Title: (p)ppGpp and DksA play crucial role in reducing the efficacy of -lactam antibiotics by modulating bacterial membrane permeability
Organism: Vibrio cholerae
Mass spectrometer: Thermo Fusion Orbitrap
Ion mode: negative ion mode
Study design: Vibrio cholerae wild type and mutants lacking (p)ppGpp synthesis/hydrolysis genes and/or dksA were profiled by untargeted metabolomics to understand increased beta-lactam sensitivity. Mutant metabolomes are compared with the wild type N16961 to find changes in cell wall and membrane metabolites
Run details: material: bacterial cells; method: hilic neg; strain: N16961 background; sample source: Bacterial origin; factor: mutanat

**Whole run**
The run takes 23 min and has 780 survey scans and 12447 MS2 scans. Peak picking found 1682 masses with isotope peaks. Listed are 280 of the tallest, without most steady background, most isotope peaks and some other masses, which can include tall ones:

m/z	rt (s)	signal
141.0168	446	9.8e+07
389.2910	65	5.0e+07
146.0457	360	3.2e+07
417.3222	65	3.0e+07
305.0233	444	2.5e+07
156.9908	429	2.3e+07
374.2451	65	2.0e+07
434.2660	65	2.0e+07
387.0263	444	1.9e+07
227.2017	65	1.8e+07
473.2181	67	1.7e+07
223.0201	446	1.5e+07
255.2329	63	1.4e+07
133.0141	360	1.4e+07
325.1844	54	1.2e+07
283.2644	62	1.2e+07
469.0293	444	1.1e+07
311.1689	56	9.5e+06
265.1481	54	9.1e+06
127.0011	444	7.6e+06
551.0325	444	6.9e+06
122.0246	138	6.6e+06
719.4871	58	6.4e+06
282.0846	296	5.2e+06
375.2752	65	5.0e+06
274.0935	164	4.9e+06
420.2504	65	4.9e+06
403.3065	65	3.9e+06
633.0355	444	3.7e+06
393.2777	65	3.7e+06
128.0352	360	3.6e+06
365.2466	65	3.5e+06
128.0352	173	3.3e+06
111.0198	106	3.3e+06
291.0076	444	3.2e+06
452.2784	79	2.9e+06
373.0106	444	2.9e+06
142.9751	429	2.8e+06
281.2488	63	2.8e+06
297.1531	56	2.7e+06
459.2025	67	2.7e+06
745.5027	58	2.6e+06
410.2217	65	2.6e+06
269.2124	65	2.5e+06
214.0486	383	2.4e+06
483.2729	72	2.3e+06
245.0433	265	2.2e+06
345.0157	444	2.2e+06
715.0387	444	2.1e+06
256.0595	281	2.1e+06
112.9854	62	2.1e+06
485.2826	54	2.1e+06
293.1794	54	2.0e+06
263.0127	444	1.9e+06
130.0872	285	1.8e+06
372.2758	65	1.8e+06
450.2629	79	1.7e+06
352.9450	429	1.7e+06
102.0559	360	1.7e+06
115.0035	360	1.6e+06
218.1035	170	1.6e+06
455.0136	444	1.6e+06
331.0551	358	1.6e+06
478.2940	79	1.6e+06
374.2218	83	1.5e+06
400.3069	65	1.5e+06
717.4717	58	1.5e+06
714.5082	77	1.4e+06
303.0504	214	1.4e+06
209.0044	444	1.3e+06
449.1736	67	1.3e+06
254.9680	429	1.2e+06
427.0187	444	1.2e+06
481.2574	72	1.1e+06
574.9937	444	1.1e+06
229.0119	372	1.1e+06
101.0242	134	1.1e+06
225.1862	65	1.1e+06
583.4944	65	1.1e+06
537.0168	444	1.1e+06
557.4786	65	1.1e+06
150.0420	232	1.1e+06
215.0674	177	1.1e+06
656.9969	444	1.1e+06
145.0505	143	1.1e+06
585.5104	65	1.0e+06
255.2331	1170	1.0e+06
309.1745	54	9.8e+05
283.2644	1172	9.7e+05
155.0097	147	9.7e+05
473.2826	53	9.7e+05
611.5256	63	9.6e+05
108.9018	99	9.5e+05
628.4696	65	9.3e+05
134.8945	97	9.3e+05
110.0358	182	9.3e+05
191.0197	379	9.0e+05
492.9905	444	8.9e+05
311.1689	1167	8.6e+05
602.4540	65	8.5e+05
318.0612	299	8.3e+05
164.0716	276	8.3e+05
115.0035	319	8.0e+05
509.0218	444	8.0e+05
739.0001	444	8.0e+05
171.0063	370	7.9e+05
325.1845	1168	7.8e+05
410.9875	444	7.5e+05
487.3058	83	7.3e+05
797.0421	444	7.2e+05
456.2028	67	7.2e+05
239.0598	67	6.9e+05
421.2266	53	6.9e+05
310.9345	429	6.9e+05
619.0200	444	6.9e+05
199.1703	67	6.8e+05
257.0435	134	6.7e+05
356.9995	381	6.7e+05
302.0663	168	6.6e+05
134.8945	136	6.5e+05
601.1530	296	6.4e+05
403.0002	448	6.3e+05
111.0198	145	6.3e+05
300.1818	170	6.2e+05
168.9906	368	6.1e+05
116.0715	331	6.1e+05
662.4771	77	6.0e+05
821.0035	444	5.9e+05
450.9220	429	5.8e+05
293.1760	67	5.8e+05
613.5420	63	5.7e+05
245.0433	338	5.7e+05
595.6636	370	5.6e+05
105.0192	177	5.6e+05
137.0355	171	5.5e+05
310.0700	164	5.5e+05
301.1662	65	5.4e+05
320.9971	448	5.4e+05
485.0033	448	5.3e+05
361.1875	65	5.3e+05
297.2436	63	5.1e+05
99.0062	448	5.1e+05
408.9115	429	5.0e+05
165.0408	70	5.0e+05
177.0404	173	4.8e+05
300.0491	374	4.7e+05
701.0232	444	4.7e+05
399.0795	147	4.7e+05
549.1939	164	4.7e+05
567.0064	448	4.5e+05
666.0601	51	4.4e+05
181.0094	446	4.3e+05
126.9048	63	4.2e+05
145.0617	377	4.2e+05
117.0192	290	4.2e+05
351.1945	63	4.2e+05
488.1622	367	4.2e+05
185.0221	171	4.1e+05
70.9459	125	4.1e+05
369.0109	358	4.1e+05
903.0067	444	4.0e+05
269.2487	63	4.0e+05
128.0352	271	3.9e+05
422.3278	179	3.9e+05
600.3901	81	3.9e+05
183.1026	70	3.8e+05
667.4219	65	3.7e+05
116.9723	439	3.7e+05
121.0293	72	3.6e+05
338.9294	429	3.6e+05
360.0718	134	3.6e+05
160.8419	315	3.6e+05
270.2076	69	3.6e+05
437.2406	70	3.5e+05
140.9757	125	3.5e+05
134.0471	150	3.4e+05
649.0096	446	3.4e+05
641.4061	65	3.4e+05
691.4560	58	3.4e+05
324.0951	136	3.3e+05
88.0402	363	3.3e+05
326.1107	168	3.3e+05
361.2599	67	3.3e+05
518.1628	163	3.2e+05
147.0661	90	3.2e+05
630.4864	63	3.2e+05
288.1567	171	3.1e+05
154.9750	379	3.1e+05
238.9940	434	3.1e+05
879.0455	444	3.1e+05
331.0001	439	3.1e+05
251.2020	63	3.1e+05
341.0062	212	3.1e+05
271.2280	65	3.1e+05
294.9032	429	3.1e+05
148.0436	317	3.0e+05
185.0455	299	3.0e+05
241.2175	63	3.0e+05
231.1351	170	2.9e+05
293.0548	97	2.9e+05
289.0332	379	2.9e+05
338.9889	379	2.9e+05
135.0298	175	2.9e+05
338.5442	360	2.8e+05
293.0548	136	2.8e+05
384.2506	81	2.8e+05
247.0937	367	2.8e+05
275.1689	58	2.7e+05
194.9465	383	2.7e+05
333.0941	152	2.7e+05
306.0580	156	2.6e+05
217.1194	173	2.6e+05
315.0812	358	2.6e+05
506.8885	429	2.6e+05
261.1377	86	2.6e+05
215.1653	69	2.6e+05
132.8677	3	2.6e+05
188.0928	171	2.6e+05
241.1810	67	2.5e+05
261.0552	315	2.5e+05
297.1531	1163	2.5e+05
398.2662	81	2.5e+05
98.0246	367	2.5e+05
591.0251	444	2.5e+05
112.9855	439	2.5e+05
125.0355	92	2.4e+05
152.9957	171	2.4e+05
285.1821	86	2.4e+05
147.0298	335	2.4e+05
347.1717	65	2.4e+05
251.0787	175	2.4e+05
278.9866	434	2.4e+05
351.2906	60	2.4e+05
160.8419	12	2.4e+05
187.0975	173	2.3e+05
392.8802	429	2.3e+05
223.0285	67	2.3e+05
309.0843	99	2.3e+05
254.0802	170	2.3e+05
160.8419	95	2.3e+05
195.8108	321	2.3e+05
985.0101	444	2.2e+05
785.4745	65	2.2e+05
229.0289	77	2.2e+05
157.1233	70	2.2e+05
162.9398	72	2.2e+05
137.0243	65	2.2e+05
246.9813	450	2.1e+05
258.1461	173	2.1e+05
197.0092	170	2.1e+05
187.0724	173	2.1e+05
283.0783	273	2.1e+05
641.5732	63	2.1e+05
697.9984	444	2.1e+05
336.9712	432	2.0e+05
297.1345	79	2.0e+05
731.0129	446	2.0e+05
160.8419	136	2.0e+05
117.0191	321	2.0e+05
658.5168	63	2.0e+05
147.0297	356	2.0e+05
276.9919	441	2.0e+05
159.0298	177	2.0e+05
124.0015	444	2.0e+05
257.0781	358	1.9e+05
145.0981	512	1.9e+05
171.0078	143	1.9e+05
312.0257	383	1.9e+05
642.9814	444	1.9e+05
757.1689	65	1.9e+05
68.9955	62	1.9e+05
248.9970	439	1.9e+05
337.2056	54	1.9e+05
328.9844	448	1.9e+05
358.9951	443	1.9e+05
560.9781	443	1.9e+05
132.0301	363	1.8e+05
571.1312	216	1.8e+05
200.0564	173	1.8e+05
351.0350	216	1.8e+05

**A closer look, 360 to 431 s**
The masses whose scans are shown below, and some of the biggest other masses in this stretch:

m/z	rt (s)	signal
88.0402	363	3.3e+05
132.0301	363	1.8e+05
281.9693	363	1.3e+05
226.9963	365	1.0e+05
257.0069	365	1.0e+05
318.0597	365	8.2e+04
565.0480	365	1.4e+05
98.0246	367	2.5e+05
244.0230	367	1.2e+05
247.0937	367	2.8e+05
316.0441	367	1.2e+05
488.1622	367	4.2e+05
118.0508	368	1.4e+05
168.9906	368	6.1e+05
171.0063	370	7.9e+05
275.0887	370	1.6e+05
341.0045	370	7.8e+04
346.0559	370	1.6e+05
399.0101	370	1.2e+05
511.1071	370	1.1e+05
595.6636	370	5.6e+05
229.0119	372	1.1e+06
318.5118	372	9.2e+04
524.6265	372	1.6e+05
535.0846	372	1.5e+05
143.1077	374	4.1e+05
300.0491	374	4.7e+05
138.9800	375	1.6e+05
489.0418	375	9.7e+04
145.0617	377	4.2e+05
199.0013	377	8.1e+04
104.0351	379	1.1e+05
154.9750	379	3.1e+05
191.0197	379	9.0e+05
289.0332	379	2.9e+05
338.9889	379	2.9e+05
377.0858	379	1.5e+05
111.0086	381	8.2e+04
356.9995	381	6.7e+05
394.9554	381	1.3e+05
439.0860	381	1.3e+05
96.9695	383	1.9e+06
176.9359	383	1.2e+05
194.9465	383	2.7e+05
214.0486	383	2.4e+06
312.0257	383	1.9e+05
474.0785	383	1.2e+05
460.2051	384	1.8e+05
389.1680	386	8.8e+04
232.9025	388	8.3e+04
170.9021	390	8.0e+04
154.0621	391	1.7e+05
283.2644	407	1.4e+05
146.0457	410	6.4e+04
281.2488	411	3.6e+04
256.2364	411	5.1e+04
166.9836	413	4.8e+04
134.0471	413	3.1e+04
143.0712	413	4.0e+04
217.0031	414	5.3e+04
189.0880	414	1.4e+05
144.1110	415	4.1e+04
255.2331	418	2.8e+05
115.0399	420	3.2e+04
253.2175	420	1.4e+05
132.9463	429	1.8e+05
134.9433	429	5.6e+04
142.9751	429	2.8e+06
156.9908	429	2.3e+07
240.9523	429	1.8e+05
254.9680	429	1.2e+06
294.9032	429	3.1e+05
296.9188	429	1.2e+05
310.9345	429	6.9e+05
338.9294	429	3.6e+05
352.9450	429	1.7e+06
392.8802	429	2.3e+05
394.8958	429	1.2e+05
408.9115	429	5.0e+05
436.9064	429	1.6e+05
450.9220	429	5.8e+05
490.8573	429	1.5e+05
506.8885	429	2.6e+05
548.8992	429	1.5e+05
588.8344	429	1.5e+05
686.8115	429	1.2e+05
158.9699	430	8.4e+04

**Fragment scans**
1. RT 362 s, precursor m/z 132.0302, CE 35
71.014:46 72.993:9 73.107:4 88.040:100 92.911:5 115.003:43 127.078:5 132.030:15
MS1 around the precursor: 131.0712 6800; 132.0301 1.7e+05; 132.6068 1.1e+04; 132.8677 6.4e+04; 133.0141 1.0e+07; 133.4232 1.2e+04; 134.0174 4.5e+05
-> Best structure, with high confidence: Aspartic acid, NC(CC(=O)O)C(=O)O (C4H7NO4, [M-H]-). Confidence 0.93. Likely class: Carboxylic acids and derivatives.
Candidates for C4H7NO4 [M-H]-, with the chance of each:
  Aspartic acid, NC(CC(=O)O)C(=O)O (93%)
  none of these (7%)
Peak assignments:
  71.014: C3H3O2- (CH3NO2 lost)
  72.993: C2HO3- (C2H5NO lost)
  88.040: C3H6NO2- (CO2 lost)
  115.003: C4H3O4- (NH3 lost)
  132.030: precursor

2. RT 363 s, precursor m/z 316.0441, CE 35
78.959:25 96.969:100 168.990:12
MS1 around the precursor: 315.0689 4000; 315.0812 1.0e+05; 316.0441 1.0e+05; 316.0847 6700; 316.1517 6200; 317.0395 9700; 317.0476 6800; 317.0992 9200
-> C8H15NO10P-; most likely C8H16NO10P as [M-H]-. No structure assigned. Confidence 0.98.
Peak assignments:
  78.959: O3P-
  96.969: H2O4P-
  168.990: C3H6O6P-

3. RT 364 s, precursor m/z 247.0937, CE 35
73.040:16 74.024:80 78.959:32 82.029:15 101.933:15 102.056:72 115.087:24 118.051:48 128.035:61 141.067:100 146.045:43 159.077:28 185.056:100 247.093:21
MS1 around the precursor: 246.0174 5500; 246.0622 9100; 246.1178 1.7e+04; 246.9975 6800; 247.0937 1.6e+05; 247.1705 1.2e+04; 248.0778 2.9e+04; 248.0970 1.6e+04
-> C9H15N2O6-; most likely C9H16N2O6 as [M-H]-. No structure assigned. Confidence 0.99. Likely class: Carboxylic acids and derivatives.
Candidates for C9H16N2O6 [M-H]-, with the chance of each:
  Thr-Glu, CC(O)C(N)C(=O)NC(CCC(=O)O)C(=O)O (18%)
  Glu-Thr, CC(O)C(NC(=O)C(N)CCC(=O)O)C(=O)O (12%)
  none of these (70%)
Peak assignments:
  73.040: C2H5N2O-
  74.024: C2H4NO2-
  82.029: C4H4NO-
  102.056: C4H8NO2-
  115.087: C5H11N2O-
  118.051: C4H8NO3-
  128.035: C5H6NO3-
  141.067: C6H9N2O2-
  146.045: C5H8NO4-
  159.077: C6H11N2O3- (C3H4O3 lost)
  185.056: C7H9N2O4- (C2H6O2 lost)
  247.093: precursor

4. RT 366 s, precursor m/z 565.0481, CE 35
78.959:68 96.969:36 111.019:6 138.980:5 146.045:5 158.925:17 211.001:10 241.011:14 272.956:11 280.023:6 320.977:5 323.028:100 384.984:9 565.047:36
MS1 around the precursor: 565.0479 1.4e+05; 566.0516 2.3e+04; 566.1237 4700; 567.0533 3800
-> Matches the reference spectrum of Uridine diphosphate glucose. Formula C15H24N2O17P2, ion [M-H]-, structure O=c1nc(O)ccn1C1OC(COP(=O)(O)OP(=O)(O)OC2OC(CO)C(O)C(O)C2O)C(O)C1O. A positional isomer or stereoisomer could give the same spectrum.
Peak assignments:
  78.959: O3P-
  96.969: H2O4P-
  111.019: C4H3N2O2-
  138.980: C2H4O5P-
  211.001: C5H8O7P-
  241.011: C6H10O8P-
  280.023: C8H11NO8P-
  320.977: C6H11O11P2-
  323.028: C9H12N2O9P-
  384.984: C9H11N2O11P2-
  565.047: precursor

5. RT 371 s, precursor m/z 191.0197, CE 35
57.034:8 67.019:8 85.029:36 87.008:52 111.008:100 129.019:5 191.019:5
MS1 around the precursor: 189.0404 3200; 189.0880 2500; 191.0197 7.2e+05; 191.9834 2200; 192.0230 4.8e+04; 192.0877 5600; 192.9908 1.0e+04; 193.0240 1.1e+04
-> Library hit: Citric acid; C6H8O7; [M-H]-; O=C(O)CC(O)(CC(=O)O)C(=O)O. Compound class: Carboxylic acids and derivatives.
Peak assignments:
  57.034: C3H5O-
  67.019: C4H3O-
  85.029: C4H5O2-
  87.008: C3H3O3-
  111.008: C5H3O3- (CH4O4 lost)
  129.019: C5H5O4- (CH2O3 lost)
  191.019: precursor

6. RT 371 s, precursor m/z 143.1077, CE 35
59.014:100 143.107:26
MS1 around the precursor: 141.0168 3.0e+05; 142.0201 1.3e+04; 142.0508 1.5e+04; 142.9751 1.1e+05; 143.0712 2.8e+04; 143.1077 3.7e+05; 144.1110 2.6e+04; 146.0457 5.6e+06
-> C8H15O2-; most likely C8H16O2 as [M-H]-. No structure assigned. Confidence 0.95.
Candidates for C8H16O2 [M-H]-, with the chance of each:
  Hexyl acetate, CCCCCCOC(C)=O (25%)
  none of these (75%)
Peak assignments:
  59.014: C2H3O2- (C6H12 lost)
  143.107: precursor

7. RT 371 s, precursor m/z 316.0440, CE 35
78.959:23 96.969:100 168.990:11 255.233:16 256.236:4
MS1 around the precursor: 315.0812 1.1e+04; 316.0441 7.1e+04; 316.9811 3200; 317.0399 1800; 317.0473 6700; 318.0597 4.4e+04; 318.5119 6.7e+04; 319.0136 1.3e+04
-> C8H15NO10P-; most likely C8H16NO10P as [M-H]-. No structure assigned. Confidence 0.97.
Peak assignments:
  78.959: O3P-
  96.969: H2O4P-
  168.990: C3H6O6P-

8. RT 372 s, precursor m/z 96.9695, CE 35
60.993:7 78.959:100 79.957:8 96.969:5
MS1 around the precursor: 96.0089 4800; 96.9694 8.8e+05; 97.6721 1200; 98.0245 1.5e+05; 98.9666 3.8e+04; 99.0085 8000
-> The ion is H2O4P-. May be an in-source fragment. Confidence 0.97.
Peak assignments:
  78.959: O3P- (H2O lost)
  96.969: precursor

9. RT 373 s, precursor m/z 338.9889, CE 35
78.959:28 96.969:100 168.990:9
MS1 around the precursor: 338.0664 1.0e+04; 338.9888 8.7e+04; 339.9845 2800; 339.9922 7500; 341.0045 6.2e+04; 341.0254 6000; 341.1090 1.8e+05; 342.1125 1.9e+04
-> The ion is C6H13O12P2-. Confidence 1.00.
Peak assignments:
  78.959: O3P-
  96.969: H2O4P-
  168.990: C3H6O6P-

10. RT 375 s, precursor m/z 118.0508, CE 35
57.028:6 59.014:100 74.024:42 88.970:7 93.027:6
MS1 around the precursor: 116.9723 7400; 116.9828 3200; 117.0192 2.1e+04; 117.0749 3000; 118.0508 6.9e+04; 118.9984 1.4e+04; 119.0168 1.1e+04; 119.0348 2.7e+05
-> Elutes with scan 3, whose fragments include this mass, so it may be a piece formed before the scan. Without that clue: The ion is C4H8NO3-. Confidence 0.93.
Candidates for C4H9NO3 [M-H]-, with the chance of each:
  .gamma.-Amino-.beta.-hydroxybutyric acid, NCC(O)CC(=O)O (26%)
  none of these (74%)
Peak assignments:
  59.014: C2H3O2- (C2H5NO lost)
  74.024: C2H4NO2- (C2H4O lost)

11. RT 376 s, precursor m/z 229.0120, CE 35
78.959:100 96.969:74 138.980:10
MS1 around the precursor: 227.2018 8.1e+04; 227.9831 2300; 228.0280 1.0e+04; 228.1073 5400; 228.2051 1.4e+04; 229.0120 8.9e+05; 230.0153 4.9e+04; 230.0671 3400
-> The ion is C5H10O8P-. Confidence 1.00.
Peak assignments:
  78.959: O3P-
  96.969: H2O4P-
  138.980: C2H4O5P- (C3H6O3 lost)

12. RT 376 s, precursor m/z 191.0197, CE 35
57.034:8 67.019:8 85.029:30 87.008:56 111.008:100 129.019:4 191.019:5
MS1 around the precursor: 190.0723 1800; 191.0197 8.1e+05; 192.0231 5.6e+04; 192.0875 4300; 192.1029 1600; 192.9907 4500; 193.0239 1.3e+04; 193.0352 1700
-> C6H8O7, seen as [M-H]-. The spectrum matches Citric acid, O=C(O)C(O)(CC(=O)O)CC(=O)O (MSI level 2).
Peak assignments:
  57.034: C3H5O-
  67.019: C4H3O-
  85.029: C4H5O2-
  87.008: C3H3O3-
  111.008: C5H3O3- (CH4O4 lost)
  129.019: C5H5O4- (CH2O3 lost)
  191.019: precursor

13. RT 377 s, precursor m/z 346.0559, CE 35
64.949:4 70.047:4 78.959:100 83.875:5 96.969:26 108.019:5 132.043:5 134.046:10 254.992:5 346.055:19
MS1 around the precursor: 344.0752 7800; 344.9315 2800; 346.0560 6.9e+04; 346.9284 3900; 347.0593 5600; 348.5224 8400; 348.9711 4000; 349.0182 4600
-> The ion is C10H13N5O7P-. Confidence 1.00.
Peak assignments:
  78.959: O3P-
  96.969: H2O4P-
  108.019: C4H2N3O-
  254.992: C7H4N4O5P- (C3H9NO2 lost)
  346.055: precursor

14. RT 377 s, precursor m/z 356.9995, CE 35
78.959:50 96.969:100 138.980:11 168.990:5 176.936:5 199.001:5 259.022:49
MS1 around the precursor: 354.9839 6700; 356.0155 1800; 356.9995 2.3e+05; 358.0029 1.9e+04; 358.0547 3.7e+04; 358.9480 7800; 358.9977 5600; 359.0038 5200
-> The ion is C6H15O13P2-. Confidence 0.99.
Peak assignments:
  78.959: O3P-
  96.969: H2O4P-
  138.980: C2H4O5P-
  168.990: C3H6O6P-
  199.001: C4H8O7P-
  259.022: C6H12O9P- (H3PO4 lost)

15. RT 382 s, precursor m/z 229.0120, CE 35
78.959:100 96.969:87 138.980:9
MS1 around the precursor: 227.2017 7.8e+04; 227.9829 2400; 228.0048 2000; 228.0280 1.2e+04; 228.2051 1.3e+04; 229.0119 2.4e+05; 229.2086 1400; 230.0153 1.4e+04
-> The ion is C5H10O8P-. Confidence 1.00.
Peak assignments:
  78.959: O3P-
  96.969: H2O4P-
  138.980: C2H4O5P- (C3H6O3 lost)

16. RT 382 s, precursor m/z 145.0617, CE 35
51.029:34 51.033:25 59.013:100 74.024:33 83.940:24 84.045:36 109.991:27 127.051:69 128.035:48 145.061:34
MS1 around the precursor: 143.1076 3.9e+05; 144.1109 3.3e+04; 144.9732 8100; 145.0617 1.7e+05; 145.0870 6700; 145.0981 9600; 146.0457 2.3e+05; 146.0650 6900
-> C5H9N2O3-; most likely C5H10N2O3 as [M-H]-. No structure assigned. Confidence 0.92.
Candidates for C5H10N2O3 [M-H]-, with the chance of each:
  Glutamine, NC(=O)CCC(N)C(=O)O (31%)
  4,4-diamino-5-oxopentanoic acid, NC(N)(C=O)CCC(=O)O (3%)
  none of these (66%)
Peak assignments:
  59.013: C2H3O2- (C3H6N2O lost)
  74.024: C2H4NO2- (C3H5NO lost)
  84.045: C4H6NO- (CH3NO2 lost)
  127.051: C5H7N2O2- (H2O lost)
  128.035: C5H6NO3- (NH3 lost)
  145.061: precursor

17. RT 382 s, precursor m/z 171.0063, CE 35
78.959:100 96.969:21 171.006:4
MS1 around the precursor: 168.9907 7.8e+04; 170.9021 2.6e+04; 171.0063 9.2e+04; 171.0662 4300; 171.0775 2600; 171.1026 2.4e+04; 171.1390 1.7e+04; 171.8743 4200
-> The ion is C3H8O6P-. Confidence 1.00.
Peak assignments:
  78.959: O3P- (C3H8O3 lost)
  96.969: H2O4P- (C3H6O2 lost)
  171.006: precursor

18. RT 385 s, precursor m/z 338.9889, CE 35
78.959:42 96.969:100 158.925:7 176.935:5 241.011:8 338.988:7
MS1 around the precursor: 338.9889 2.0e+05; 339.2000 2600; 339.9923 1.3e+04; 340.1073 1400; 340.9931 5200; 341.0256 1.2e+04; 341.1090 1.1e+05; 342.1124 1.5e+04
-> C6H13O12P2-; most likely C6H14O12P2 as [M-H]-. No structure assigned. Confidence 0.99. Likely class: Organooxygen compounds.
Peak assignments:
  78.959: O3P-
  96.969: H2O4P-
  241.011: C6H10O8P- (H3PO4 lost)
  338.988: precursor

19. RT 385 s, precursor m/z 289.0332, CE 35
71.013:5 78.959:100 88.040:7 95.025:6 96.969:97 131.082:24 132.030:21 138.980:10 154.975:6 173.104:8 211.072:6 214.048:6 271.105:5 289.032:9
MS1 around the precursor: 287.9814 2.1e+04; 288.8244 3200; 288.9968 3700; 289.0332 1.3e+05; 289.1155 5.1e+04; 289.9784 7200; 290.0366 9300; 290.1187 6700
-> C7H14O10P-; most likely C7H15O10P as [M-H]-. No structure assigned. Confidence 0.97. Likely class: Organooxygen compounds.
Candidates for C7H15O10P [M-H]-, with the chance of each:
  Sedoheptulose 7-phosphate, O=C(CO)C(O)C(O)C(O)C(O)COP(=O)(O)O (49%)
  O=P(O)(O)OCC1OC(O)(CO)C(O)C(O)C1O (4%)
  none of these (47%)
Peak assignments:
  71.013: C3H3O2-
  78.959: O3P-
  96.969: H2O4P-
  138.980: C2H4O5P-
  154.975: C2H4O6P-
  289.032: precursor

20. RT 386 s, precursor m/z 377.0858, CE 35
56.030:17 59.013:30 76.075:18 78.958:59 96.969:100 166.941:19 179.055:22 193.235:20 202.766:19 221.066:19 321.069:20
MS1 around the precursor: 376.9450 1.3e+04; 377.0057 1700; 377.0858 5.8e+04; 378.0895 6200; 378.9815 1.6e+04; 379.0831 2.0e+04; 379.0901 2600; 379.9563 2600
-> The ion is C11H22O12P-. Confidence 0.93.
Candidates for C11H23O12P [M-H]-, with the chance of each:
  alpha-Rhap-(1->4)-ribitol-5-phosphate, CC1OC(OC(COP(=O)(O)O)C(O)C(O)CO)C(O)C(O)C1O (10%)
  none of these (90%)
Peak assignments:
  59.013: C2H3O2-
  78.958: O3P-
  96.969: H2O4P-
  179.055: C6H11O6-
  221.066: C8H13O7-

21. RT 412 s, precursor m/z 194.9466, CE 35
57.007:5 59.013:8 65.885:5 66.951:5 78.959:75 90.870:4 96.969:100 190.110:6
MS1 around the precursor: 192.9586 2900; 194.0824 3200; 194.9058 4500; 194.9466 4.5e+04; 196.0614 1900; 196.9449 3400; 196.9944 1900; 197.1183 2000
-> Probably not a sample metabolite as such: salt cluster ion, C2H5O6PK-. Confidence 0.93.

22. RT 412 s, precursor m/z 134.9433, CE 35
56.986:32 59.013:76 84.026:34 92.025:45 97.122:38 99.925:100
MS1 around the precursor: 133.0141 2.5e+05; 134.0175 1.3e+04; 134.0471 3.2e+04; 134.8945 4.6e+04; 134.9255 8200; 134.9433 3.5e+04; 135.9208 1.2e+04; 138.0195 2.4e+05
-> Likely inorganic or metal-containing ion. A better scan would help confirm this. Confidence 0.78. The spectrum may be mixed.

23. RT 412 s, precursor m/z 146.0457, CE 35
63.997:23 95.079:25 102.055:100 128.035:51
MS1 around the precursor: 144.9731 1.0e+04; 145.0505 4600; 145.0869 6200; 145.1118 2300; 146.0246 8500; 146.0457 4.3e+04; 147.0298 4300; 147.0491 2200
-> Tentatively glutamic acid, NC(CCC(=O)O)C(=O)O or a related isomer (C5H9NO4, [M-H]-). Confidence 0.64. Likely class: Carboxylic acids and derivatives.
Candidates for C5H9NO4 [M-H]-, with the chance of each:
  glutamic acid, NC(CCC(=O)O)C(=O)O (32%)
  none of these (68%)
Peak assignments:
  102.055: C4H8NO2- (CO2 lost)
  128.035: C5H6NO3- (H2O lost)

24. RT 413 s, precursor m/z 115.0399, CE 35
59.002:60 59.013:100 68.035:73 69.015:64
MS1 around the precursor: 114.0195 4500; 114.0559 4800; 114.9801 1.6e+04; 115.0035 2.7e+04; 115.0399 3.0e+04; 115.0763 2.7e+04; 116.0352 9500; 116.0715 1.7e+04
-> Best ion formula, uncertain: C5H7O3-. A better scan would help confirm this. Much of the strong signal is not assigned to this ion. The spectrum may be mixed.

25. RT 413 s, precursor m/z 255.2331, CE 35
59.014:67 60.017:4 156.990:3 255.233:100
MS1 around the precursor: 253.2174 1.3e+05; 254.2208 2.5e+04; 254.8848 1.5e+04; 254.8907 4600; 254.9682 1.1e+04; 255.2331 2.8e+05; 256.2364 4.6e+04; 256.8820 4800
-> The ion is C16H31O2-. A better scan would help confirm this. Confidence 0.96.
Candidates for C16H32O2 [M-H]-, with the chance of each:
  tetradecan-2-yl acetate, CCCCCCCCCCCCC(C)OC(C)=O (8%)
  Tetradecyl acetate, CCCCCCCCCCCCCCOC(C)=O (6%)
  tetradecan-6-yl acetate, CCCCCCCCC(CCCCC)OC(C)=O (5%)
  tetradecan-7-yl acetate, CCCCCCCC(CCCCCC)OC(C)=O (5%)
  none of these (76%)
Peak assignments:
  59.014: C2H3O2-
  255.233: precursor

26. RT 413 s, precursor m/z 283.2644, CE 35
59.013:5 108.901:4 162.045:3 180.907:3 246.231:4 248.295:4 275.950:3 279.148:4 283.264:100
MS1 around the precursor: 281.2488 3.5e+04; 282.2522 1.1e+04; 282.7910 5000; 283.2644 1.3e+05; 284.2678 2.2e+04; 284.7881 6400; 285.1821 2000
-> The ion is C18H35O2-.

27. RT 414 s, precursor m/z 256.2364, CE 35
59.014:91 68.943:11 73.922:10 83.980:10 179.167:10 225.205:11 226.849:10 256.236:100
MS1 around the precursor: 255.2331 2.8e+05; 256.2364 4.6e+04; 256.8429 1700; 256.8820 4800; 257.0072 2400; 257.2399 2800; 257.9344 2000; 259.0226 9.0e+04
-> The ion is C16H31O2-. The selected precursor is its M+1 isotope peak. Confidence 0.96.

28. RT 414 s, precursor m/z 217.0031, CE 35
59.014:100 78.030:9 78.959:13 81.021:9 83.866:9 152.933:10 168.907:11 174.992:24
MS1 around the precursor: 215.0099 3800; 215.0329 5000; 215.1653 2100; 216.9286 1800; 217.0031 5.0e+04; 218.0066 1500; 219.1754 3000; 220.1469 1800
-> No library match. Candidate ion formulas, none certain: C4H11O6P2-, score 0.11. Losses from the precursor: C2H2O to 174.992.

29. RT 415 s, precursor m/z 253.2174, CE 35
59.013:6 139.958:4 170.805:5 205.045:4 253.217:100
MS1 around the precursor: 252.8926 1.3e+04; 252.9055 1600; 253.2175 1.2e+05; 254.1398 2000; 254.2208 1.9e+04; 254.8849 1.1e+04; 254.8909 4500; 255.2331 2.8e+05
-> Best ion formula, uncertain: C16H29O2-.

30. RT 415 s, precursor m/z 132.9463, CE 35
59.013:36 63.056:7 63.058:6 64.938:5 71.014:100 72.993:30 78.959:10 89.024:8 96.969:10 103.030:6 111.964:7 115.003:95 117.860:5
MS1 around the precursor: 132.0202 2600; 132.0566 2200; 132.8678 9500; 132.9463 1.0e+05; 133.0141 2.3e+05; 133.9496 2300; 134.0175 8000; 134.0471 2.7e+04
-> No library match. No formula scored well. The spectrum may be mixed.

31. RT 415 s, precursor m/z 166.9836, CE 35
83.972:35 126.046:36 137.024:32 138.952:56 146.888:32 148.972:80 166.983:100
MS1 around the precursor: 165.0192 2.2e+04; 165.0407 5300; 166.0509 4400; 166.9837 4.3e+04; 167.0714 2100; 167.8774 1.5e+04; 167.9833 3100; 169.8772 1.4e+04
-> Likely inorganic or metal-containing ion. Confidence 0.65.

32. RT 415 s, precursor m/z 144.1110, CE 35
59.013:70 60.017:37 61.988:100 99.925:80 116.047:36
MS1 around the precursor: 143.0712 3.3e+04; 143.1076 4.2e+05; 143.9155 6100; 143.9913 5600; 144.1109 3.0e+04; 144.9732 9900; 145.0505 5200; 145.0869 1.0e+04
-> Best ion formula, uncertain: C8H15O2-. The selected precursor is its M+1 isotope peak.

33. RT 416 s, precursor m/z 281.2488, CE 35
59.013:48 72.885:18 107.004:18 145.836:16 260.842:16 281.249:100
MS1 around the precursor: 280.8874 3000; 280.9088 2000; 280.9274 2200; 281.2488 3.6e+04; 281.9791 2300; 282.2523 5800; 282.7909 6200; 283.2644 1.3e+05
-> Best ion formula, uncertain: C18H33O2-.

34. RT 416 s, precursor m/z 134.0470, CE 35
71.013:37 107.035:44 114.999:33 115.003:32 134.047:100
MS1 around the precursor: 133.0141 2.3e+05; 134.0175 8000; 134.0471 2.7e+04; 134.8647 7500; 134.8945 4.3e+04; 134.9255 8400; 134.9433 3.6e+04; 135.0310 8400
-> The ion is C5H4N5-.

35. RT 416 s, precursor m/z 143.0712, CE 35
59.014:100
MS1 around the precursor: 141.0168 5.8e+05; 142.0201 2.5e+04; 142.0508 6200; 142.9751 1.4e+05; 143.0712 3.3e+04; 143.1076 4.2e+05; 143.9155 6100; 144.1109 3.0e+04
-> C7H11O3-; most likely C7H12O3 as [M-H]-. No structure assigned. A better scan would help confirm this. Confidence 0.70. The spectrum may be mixed.
Peak assignments:
  59.014: C2H3O2- (C5H8O lost)

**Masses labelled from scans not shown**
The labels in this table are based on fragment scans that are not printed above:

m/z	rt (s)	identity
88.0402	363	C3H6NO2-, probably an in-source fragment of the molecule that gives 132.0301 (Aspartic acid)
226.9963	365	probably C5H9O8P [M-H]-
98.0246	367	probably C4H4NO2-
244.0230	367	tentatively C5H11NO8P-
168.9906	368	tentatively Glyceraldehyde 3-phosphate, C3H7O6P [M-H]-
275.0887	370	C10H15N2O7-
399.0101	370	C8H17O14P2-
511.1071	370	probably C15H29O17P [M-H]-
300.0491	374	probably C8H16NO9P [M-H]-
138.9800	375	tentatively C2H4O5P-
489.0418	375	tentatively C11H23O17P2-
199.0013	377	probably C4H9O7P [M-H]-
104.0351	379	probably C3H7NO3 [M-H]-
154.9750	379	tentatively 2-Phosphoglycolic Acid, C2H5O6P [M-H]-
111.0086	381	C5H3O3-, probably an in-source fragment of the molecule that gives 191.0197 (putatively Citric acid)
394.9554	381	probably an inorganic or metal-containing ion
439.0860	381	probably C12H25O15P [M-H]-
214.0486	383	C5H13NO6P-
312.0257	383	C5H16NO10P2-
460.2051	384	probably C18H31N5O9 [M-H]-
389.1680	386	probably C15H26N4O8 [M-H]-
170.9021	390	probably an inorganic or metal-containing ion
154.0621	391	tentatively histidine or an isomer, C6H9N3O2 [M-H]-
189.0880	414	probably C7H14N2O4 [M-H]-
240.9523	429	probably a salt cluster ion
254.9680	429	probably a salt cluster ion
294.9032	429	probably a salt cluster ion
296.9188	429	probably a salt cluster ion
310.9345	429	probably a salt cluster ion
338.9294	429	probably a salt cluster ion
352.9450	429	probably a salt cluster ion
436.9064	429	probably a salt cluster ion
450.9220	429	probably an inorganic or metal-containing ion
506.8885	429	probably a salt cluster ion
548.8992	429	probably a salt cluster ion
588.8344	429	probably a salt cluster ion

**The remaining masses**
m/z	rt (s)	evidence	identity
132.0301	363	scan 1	Aspartic acid, C4H7NO4 [M-H]-
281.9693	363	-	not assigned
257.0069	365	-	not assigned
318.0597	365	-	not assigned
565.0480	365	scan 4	putatively Uridine diphosphate glucose or an isomer, C15H24N2O17P2 [M-H]-
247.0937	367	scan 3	probably C9H16N2O6 [M-H]-
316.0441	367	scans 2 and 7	probably C8H16NO10P [M-H]-
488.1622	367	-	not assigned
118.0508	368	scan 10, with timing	C4H8NO3-, probably an in-source fragment of the molecule that gives 247.0937 (C9H16N2O6)
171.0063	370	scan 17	C3H8O6P-
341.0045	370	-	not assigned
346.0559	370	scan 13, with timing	C10H13N5O7P-, though it may just be [M+HCOO]- of the molecule that gives 300.0491 (C8H16NO9P)
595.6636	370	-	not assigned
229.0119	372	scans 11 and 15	C5H10O8P-
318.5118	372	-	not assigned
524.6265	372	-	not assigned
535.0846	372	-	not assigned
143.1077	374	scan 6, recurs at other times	probably C8H16O2 [M-H]- (perhaps background, or a peak's tail)
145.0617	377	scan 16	probably C5H10N2O3 [M-H]-
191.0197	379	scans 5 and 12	putatively Citric acid, C6H8O7 [M-H]-
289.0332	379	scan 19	probably C7H15O10P [M-H]-
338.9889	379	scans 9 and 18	probably C6H14O12P2 [M-H]-
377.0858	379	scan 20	C11H22O12P-
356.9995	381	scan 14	C6H15O13P2-
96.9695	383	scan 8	probably H2O4P-
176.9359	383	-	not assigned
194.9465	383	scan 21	probably a salt cluster ion
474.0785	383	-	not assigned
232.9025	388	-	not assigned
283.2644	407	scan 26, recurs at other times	probably C18H35O2- (perhaps background, or a peak's tail)
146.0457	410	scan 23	tentatively glutamic acid or an isomer, C5H9NO4 [M-H]-
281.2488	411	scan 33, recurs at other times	tentatively C18H33O2- (perhaps background, or a peak's tail)
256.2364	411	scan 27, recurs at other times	perhaps an isotope peak of C16H31O2- (perhaps background, or a peak's tail)
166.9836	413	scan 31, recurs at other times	probably an inorganic or metal-containing ion (perhaps background, or a peak's tail)
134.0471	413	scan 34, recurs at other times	probably C5H4N5- (perhaps background, or a peak's tail)
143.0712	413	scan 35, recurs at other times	probably C7H12O3 [M-H]- (the spectrum may be mixed) (perhaps background, or a peak's tail)
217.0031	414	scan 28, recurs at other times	not assigned (perhaps background, or a peak's tail)
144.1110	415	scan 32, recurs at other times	perhaps an isotope peak of C8H15O2- (perhaps background, or a peak's tail)
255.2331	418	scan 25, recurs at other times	probably C16H31O2- (perhaps background, or a peak's tail)
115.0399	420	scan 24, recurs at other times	tentatively C5H7O3- (the spectrum may be mixed) (perhaps background, or a peak's tail)
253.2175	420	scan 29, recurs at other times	tentatively C16H29O2- (perhaps background, or a peak's tail)
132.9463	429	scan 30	not assigned
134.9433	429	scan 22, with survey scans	probably an isotope peak of 132.9463
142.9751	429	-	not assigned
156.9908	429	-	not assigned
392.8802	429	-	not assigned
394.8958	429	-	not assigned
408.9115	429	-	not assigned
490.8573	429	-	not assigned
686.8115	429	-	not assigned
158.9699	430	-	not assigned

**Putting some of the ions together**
- At 363 s, 2 masses probably come from one molecule, Aspartic acid (C4H7NO4): 132.0301 [M-H]- and 88.0402 fragment.
- At 367 s, 2 masses probably come from one molecule, C9H16N2O6: 247.0937 [M-H]- and 118.0508 fragment.
- At 379 s, 2 masses probably come from one molecule, putatively Citric acid (C6H8O7): 191.0197 [M-H]- and 111.0086 fragment.